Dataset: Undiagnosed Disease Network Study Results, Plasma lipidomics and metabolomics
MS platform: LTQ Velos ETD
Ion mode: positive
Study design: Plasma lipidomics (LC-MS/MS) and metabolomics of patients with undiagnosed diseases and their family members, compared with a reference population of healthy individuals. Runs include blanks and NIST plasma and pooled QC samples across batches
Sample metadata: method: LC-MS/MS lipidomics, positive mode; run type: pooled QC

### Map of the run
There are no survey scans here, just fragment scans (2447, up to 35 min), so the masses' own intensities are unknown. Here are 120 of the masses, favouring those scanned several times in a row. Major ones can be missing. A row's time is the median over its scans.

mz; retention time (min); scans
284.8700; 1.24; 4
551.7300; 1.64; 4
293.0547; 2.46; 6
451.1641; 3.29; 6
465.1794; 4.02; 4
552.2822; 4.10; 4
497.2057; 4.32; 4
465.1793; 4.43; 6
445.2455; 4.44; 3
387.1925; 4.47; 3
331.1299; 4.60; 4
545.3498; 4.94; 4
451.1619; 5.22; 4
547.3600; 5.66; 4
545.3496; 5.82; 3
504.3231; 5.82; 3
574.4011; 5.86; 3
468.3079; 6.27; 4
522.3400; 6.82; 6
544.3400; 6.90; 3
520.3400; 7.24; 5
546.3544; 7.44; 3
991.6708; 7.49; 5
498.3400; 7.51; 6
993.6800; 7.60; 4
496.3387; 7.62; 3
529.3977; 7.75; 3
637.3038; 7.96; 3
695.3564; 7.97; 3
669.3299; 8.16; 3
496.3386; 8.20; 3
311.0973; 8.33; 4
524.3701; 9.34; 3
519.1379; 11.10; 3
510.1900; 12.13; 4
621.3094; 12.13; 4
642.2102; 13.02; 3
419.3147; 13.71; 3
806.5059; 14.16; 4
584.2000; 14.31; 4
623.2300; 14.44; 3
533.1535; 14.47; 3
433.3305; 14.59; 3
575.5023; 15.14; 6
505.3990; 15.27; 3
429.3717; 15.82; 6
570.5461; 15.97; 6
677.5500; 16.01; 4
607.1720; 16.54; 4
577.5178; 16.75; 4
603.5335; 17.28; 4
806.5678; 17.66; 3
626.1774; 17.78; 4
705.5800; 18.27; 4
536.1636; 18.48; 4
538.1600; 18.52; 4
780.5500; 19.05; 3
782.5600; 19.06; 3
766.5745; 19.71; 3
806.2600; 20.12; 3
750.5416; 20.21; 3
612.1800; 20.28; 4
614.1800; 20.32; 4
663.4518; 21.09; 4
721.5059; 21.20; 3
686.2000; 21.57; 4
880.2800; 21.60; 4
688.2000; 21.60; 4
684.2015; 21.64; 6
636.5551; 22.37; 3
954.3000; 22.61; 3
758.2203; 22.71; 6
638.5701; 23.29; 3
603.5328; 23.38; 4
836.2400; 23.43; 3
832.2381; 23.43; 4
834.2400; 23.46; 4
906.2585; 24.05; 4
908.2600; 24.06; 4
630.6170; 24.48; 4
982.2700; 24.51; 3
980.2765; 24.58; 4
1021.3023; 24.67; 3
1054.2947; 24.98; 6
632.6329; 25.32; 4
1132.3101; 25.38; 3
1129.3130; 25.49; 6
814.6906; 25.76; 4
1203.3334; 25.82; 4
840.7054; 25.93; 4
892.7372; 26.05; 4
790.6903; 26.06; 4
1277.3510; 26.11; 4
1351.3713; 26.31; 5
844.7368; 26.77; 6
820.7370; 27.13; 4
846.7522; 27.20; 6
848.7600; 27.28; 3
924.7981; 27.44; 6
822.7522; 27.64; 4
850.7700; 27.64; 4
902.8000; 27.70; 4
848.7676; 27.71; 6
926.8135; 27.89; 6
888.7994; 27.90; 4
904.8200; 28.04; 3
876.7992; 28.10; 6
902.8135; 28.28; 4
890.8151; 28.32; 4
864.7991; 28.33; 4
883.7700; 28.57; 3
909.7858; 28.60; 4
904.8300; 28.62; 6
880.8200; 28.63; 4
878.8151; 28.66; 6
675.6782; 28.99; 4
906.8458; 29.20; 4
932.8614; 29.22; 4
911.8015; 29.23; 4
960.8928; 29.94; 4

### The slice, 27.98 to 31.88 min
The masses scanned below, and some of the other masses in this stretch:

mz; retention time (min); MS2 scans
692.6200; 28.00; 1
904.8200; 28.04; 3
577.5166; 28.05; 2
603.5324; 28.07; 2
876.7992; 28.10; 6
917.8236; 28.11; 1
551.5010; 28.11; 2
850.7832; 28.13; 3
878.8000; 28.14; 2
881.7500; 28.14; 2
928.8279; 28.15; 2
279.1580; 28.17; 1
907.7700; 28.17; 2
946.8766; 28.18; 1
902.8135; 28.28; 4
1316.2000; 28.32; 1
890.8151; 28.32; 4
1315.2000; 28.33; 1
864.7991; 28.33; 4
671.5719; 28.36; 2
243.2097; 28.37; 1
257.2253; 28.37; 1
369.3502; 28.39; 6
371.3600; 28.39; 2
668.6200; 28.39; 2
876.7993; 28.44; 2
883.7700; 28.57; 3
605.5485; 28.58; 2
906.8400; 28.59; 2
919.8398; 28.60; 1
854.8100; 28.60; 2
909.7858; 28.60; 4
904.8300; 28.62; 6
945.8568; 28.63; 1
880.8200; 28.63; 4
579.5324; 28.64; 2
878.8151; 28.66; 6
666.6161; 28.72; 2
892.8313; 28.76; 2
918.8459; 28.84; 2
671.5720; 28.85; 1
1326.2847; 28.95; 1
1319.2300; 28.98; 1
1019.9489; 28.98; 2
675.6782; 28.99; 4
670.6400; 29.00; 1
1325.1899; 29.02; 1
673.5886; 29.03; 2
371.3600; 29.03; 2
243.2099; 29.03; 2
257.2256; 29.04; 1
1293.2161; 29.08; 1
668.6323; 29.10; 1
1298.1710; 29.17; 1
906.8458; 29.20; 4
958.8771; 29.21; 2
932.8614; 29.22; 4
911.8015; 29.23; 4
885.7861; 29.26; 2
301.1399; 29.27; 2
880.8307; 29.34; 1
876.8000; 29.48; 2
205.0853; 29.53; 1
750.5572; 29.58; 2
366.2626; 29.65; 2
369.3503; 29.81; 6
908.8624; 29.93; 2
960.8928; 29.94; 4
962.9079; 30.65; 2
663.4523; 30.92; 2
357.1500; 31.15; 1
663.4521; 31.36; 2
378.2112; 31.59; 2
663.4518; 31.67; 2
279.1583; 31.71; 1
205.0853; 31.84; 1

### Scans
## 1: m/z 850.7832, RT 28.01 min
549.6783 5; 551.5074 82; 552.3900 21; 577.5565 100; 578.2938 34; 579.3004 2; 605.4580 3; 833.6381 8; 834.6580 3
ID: Tentative composition C53H104NO6+.

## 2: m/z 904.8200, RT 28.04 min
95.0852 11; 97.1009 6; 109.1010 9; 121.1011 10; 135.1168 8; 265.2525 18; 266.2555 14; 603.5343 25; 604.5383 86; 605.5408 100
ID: Tentative composition C57H108NO6+. What was isolated is the M+2 isotope of that ion.

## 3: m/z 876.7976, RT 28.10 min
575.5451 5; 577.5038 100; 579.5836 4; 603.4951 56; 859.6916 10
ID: Tentative composition C55H106NO6+. Estimated probability 0.53.

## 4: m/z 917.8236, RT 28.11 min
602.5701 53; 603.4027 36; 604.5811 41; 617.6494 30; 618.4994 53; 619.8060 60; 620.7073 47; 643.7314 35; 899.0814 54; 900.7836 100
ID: Tentative composition C57H109N2O6+. This scan alone may not settle the call.

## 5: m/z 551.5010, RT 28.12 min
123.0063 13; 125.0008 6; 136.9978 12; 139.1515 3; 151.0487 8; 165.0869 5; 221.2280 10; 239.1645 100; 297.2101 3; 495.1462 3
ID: Ion formula C35H67O4+; adduct and structure open. This scan alone may not settle the call. Estimated probability 0.98.

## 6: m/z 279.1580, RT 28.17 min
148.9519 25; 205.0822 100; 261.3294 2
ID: Ion formula C16H23O4+; adduct and structure open. This scan alone may not settle the call. Some main peaks are unassigned, so the spectrum may be mixed.

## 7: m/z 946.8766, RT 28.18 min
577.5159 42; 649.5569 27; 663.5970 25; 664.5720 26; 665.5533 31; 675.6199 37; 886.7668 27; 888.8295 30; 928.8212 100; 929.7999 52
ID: Tentative composition C60H116NO6+.

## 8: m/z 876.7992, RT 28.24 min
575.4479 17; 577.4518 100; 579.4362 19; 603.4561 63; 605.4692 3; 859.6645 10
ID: Tentative composition C55H106NO6+. This scan alone may not settle the call. Some main peaks are unassigned, so the spectrum may be mixed.

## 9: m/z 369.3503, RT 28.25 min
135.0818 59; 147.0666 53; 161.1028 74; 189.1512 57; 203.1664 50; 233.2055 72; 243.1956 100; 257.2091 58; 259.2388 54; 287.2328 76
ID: Ion formula C27H45+; adduct and structure open. This scan alone may not settle the call. Some main peaks are unassigned, so the spectrum may be mixed.

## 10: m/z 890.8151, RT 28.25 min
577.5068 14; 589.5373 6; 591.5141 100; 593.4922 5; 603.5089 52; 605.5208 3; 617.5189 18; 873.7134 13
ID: Ion formula C56H108NO6+; adduct and structure open. Some main peaks are unassigned, so the spectrum may be mixed.

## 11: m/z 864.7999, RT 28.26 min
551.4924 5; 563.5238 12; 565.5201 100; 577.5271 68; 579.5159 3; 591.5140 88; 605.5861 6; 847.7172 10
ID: Tentative composition C54H106NO6+. This scan alone may not settle the call.

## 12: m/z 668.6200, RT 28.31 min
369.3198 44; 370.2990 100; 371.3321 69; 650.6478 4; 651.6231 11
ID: Tentative composition C41H82NO5+. This scan alone may not settle the call. Some main peaks are unassigned, so the spectrum may be mixed.

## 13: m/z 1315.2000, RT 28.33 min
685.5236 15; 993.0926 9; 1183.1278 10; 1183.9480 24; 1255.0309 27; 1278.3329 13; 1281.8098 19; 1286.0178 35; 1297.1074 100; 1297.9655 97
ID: Ion formula C90H156NO4+; adduct and structure open. This ion alone may not settle the call. Some main peaks are unassigned, so the spectrum may be mixed.

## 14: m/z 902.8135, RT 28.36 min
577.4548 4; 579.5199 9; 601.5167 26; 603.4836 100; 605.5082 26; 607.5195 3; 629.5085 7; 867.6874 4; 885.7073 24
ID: Ion formula C57H108NO6+; adduct and structure open. This scan alone may not settle the call. Estimated probability 0.92.

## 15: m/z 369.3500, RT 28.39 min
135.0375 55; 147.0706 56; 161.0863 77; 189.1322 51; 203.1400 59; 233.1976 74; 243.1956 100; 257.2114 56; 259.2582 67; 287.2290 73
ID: Ion formula C27H45+; adduct and structure open. This scan alone may not settle the call. Some main peaks are unassigned, so the spectrum may be mixed.

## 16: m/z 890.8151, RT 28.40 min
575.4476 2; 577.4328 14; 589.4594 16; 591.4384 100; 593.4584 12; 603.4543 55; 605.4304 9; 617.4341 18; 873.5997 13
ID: Ion formula C56H108NO6+; adduct and structure open. This scan alone may not settle the call. Some main peaks are unassigned, so the spectrum may be mixed.

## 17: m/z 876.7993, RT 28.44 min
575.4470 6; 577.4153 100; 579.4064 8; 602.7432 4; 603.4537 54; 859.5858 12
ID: Tentative composition C55H106NO6+. Some main peaks are unassigned, so the spectrum may be mixed.

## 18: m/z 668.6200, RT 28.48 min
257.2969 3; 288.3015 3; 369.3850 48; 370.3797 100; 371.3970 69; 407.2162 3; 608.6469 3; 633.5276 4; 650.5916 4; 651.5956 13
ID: Precursor loses NH3 to 651.5956. Tentative composition C41H82NO5+. This scan alone may not settle the call.

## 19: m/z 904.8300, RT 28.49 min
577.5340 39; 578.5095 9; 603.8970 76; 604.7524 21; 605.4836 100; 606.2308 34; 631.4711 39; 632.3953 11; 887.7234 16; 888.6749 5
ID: Tentative composition C57H110NO6+. Some main peaks are unassigned, so the spectrum may be mixed.

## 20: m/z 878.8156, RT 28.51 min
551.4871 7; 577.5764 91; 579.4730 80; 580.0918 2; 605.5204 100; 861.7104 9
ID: Tentative composition C55H108NO6+. Some main peaks are unassigned, so the spectrum may be mixed.

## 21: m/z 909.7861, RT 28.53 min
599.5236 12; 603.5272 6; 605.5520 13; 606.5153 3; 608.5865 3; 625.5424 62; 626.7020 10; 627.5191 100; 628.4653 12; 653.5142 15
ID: Ion formula C57H106NaO6+; adduct and structure open. This scan alone may not settle the call.

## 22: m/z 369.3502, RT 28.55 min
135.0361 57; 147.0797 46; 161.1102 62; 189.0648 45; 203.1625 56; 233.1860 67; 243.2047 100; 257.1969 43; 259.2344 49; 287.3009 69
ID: Ion formula C27H45+; adduct and structure open. This scan alone may not settle the call. Some main peaks are unassigned, so the spectrum may be mixed.

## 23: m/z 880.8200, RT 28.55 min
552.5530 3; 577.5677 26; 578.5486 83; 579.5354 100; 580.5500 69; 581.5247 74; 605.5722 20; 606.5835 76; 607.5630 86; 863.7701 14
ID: Tentative composition C55H108NO6+. What was isolated is the M+2 isotope of that ion. Estimated probability 0.78.

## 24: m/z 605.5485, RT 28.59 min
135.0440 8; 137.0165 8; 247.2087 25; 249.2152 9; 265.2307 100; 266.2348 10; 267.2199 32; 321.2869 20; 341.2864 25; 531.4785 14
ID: Ion formula C39H73O4+; adduct and structure open. This scan alone may not settle the call. Some main peaks are unassigned, so the spectrum may be mixed.

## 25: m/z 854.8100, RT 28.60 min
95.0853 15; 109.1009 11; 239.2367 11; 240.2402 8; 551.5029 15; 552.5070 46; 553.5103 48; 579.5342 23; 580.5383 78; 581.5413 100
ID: By mass alone: 109.1009 C8H13+, 95.0853 C7H11+.

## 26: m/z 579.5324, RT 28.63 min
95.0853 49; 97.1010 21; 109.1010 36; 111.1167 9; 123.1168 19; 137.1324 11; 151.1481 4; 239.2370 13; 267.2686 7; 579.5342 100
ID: Assigned product ions: 109.1010 C8H13+, 97.1010 C7H13+, 95.0853 C7H11+. Tentative composition C37H71O4+.

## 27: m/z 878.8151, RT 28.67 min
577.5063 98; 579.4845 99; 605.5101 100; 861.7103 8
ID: Tentative composition C55H108NO6+. Estimated probability 0.61.

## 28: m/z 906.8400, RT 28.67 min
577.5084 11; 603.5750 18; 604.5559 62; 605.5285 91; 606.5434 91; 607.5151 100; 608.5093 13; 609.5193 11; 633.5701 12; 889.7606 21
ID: Tentative composition C57H110NO6+. What was isolated is the M+2 isotope of that ion.

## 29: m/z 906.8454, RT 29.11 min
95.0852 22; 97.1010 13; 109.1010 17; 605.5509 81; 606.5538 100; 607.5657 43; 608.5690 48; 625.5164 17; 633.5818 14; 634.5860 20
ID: Assigned product ions: 607.5657 C39H75O4+, 605.5509 C39H73O4+, 95.0852 C7H11+. Level 3: TG 54:1 | C57H108O6 | [M+NH4]+.

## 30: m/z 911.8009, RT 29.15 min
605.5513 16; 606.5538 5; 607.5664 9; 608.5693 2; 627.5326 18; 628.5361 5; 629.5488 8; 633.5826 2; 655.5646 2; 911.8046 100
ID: Comes out with scan 29, and the two masses fit one molecule, C57H108O6, as [M+NH4]+ there and [M+Na]+ here. That would make the ion C57H108NaO6+.

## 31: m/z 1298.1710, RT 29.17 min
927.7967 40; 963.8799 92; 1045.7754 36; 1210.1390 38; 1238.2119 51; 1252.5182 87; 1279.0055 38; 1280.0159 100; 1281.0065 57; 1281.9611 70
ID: Tentative composition C90H153O4+. This ion alone may not settle the call.

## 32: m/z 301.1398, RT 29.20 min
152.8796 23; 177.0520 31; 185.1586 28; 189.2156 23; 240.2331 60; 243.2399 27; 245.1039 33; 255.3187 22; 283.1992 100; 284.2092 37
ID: Tentative composition C16H22NaO4+. This scan alone may not settle the call.

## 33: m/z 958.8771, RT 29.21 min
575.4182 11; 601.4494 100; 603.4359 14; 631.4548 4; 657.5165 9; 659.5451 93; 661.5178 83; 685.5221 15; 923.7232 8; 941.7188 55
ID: Ion formula C61H116NO6+; adduct and structure open. This scan alone may not settle the call. Some main peaks are unassigned, so the spectrum may be mixed.

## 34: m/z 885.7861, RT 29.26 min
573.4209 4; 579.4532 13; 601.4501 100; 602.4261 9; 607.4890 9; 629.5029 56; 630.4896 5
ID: Ion formula C55H106NaO6+; adduct and structure open. This scan alone may not settle the call. Some main peaks are unassigned, so the spectrum may be mixed.

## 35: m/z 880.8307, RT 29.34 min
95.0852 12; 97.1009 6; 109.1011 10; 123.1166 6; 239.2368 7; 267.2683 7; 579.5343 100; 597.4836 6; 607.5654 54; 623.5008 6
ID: Fragments: 607.5654 C39H75O4+, 579.5343 C37H71O4+, 267.2683 C18H35O+, 239.2368 C16H31O+, 109.1011 C8H13+, 95.0852 C7H11+. Level 3: TG 52:0 | C55H106O6 | [M+NH4]+. Only the total of carbons and double bonds is known.

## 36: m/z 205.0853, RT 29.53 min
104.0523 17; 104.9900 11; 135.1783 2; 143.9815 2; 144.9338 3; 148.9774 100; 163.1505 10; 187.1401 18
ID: Tentative composition C12H13O3+. This scan alone may not settle the call. Some main peaks are unassigned, so the spectrum may be mixed.

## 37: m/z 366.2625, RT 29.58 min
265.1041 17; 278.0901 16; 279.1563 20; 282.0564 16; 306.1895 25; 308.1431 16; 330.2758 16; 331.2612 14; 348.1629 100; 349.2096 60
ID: Tentative composition C21H36NO4+. This scan alone may not settle the call. Some main peaks are unassigned, so the spectrum may be mixed.

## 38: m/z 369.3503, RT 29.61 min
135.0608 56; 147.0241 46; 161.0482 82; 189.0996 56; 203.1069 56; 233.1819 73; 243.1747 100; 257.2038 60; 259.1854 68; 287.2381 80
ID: Ion formula C27H45+; adduct and structure open. This scan alone may not settle the call. Some main peaks are unassigned, so the spectrum may be mixed.

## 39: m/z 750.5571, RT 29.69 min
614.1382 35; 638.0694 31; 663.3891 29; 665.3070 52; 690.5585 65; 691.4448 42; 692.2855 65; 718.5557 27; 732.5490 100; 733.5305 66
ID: Precursor loses NH3 to 733.5305, H2O to 732.5490.

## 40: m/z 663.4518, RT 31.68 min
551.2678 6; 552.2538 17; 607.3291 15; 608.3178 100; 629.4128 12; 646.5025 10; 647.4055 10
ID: Ion formula C42H64O4P+; adduct and structure open. This scan alone may not settle the call. Some main peaks are unassigned, so the spectrum may be mixed.

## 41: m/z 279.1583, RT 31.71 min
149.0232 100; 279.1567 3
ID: C16H23O4+; most likely C16H22O4 as [M+H]+. No structure assigned. Estimated probability 0.85. Likely class: Benzene and substituted derivatives.
Chance of each structure for C16H22O4 [M+H]+:
  Diisobutyl phthalate, CC(C)COC(=O)c1ccccc1C(=O)OCC(C)C: 9%
  Octyl hydrogen phthalate, CCCCCCCCOC(=O)c1ccccc1C(=O)O: 8%
  Dibutyl phthalate, CCCCOC(=O)c1ccccc1C(=O)OCCCC: 8%
  not listed: 75%

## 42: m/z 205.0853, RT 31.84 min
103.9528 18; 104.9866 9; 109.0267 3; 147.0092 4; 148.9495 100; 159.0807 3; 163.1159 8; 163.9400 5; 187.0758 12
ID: Precursor loses H2O to 187.0758. Ion formula C12H13O3+; adduct and structure open. This scan alone may not settle the call. Some main peaks are unassigned, so the spectrum may be mixed.

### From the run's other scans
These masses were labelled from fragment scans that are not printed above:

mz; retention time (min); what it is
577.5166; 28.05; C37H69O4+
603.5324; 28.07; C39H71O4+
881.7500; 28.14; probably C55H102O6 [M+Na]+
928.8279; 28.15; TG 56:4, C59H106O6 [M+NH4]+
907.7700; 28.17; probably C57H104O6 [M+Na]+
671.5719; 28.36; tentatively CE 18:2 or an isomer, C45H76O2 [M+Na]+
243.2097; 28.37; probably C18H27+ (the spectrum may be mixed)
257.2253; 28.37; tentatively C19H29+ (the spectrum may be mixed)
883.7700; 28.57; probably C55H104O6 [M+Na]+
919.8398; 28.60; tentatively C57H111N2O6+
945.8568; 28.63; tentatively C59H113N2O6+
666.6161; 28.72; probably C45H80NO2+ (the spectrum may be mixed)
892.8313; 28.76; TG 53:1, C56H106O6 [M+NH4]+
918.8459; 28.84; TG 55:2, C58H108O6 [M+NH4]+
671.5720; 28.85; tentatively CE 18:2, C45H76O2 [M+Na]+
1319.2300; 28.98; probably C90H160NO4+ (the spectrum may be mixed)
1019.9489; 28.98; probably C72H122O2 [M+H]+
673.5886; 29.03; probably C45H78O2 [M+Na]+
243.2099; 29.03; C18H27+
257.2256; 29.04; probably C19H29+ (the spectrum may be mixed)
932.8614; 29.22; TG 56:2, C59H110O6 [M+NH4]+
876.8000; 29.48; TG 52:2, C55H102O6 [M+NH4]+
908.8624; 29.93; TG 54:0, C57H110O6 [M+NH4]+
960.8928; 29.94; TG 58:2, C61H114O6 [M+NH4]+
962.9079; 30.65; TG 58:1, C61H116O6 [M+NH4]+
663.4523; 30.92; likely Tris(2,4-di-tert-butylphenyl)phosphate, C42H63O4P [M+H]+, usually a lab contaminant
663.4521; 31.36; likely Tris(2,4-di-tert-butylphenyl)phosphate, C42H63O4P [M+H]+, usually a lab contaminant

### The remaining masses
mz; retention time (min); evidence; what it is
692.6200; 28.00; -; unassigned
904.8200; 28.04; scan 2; perhaps an isotope peak of C57H108NO6+
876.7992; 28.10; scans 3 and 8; tentatively C55H106NO6+
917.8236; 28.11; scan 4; tentatively C57H109N2O6+
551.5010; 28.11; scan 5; probably C35H67O4+
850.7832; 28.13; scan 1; tentatively C53H104NO6+
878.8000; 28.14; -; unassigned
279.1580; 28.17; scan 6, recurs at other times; probably C16H23O4+ (the spectrum may be mixed) (perhaps background, or a peak's tail)
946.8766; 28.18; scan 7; tentatively C60H116NO6+
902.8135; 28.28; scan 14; probably C57H108NO6+
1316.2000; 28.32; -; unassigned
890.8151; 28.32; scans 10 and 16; probably C56H108NO6+ (the spectrum may be mixed)
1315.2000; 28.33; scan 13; probably C90H156NO4+ (the spectrum may be mixed)
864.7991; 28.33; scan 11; tentatively C54H106NO6+
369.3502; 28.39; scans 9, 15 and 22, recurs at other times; probably C27H45+ (the spectrum may be mixed) (perhaps background, or a peak's tail)
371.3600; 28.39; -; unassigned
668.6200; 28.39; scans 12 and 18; tentatively C41H82NO5+ (the spectrum may be mixed)
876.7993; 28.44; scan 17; tentatively C55H106NO6+ (the spectrum may be mixed)
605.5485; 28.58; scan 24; probably C39H73O4+ (the spectrum may be mixed)
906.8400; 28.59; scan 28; perhaps an isotope peak of C57H110NO6+
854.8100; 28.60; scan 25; unassigned
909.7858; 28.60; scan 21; probably C57H106NaO6+
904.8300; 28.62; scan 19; tentatively C57H110NO6+ (the spectrum may be mixed)
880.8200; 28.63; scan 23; perhaps an isotope peak of C55H108NO6+
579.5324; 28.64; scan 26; tentatively C37H71O4+
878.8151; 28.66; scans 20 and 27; tentatively C55H108NO6+ (the spectrum may be mixed)
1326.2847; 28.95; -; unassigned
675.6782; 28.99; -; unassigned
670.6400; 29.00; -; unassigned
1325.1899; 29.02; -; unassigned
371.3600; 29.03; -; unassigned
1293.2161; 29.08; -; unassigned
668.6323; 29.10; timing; probably [M+NH4]+ of the molecule that gives 673.5886 (C45H78O2)
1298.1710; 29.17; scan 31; tentatively C90H153O4+
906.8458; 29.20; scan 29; TG 54:1, C57H108O6 [M+NH4]+
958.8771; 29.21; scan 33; probably C61H116NO6+ (the spectrum may be mixed)
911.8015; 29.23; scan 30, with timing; probably [M+Na]+ of the molecule that gives 906.8458 (TG 54:1)
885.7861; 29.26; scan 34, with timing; probably [M+Na]+ of the molecule that gives 880.8307 (TG 52:0)
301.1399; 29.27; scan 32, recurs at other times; tentatively C16H22NaO4+ (perhaps background, or a peak's tail)
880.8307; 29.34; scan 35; TG 52:0, C55H106O6 [M+NH4]+
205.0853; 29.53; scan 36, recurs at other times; tentatively C12H13O3+ (the spectrum may be mixed) (perhaps background, or a peak's tail)
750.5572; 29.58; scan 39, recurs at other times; unassigned (perhaps background, or a peak's tail)
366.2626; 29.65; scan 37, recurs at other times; tentatively C21H36NO4+ (the spectrum may be mixed) (perhaps background, or a peak's tail)
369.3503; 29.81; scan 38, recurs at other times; probably C27H45+ (the spectrum may be mixed) (perhaps background, or a peak's tail)
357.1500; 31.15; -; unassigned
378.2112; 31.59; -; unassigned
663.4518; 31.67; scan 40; probably C42H64O4P+ (the spectrum may be mixed)
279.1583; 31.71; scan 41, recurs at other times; probably C16H22O4 [M+H]+ (perhaps background, or a peak's tail)
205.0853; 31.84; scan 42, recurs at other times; probably C12H13O3+ (the spectrum may be mixed) (perhaps background, or a peak's tail)

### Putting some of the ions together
- At 29.03 min, 2 masses probably come from one molecule, C45H78O2: 673.5886 [M+Na]+ and 668.6323 [M+NH4]+.
- At 29.20 min, 2 masses probably come from one molecule, TG 54:1 (C57H108O6): 906.8458 [M+NH4]+ and 911.8015 [M+Na]+.
- At 29.34 min, 2 masses probably come from one molecule, TG 52:0 (C55H106O6): 880.8307 [M+NH4]+ and 885.7861 [M+Na]+.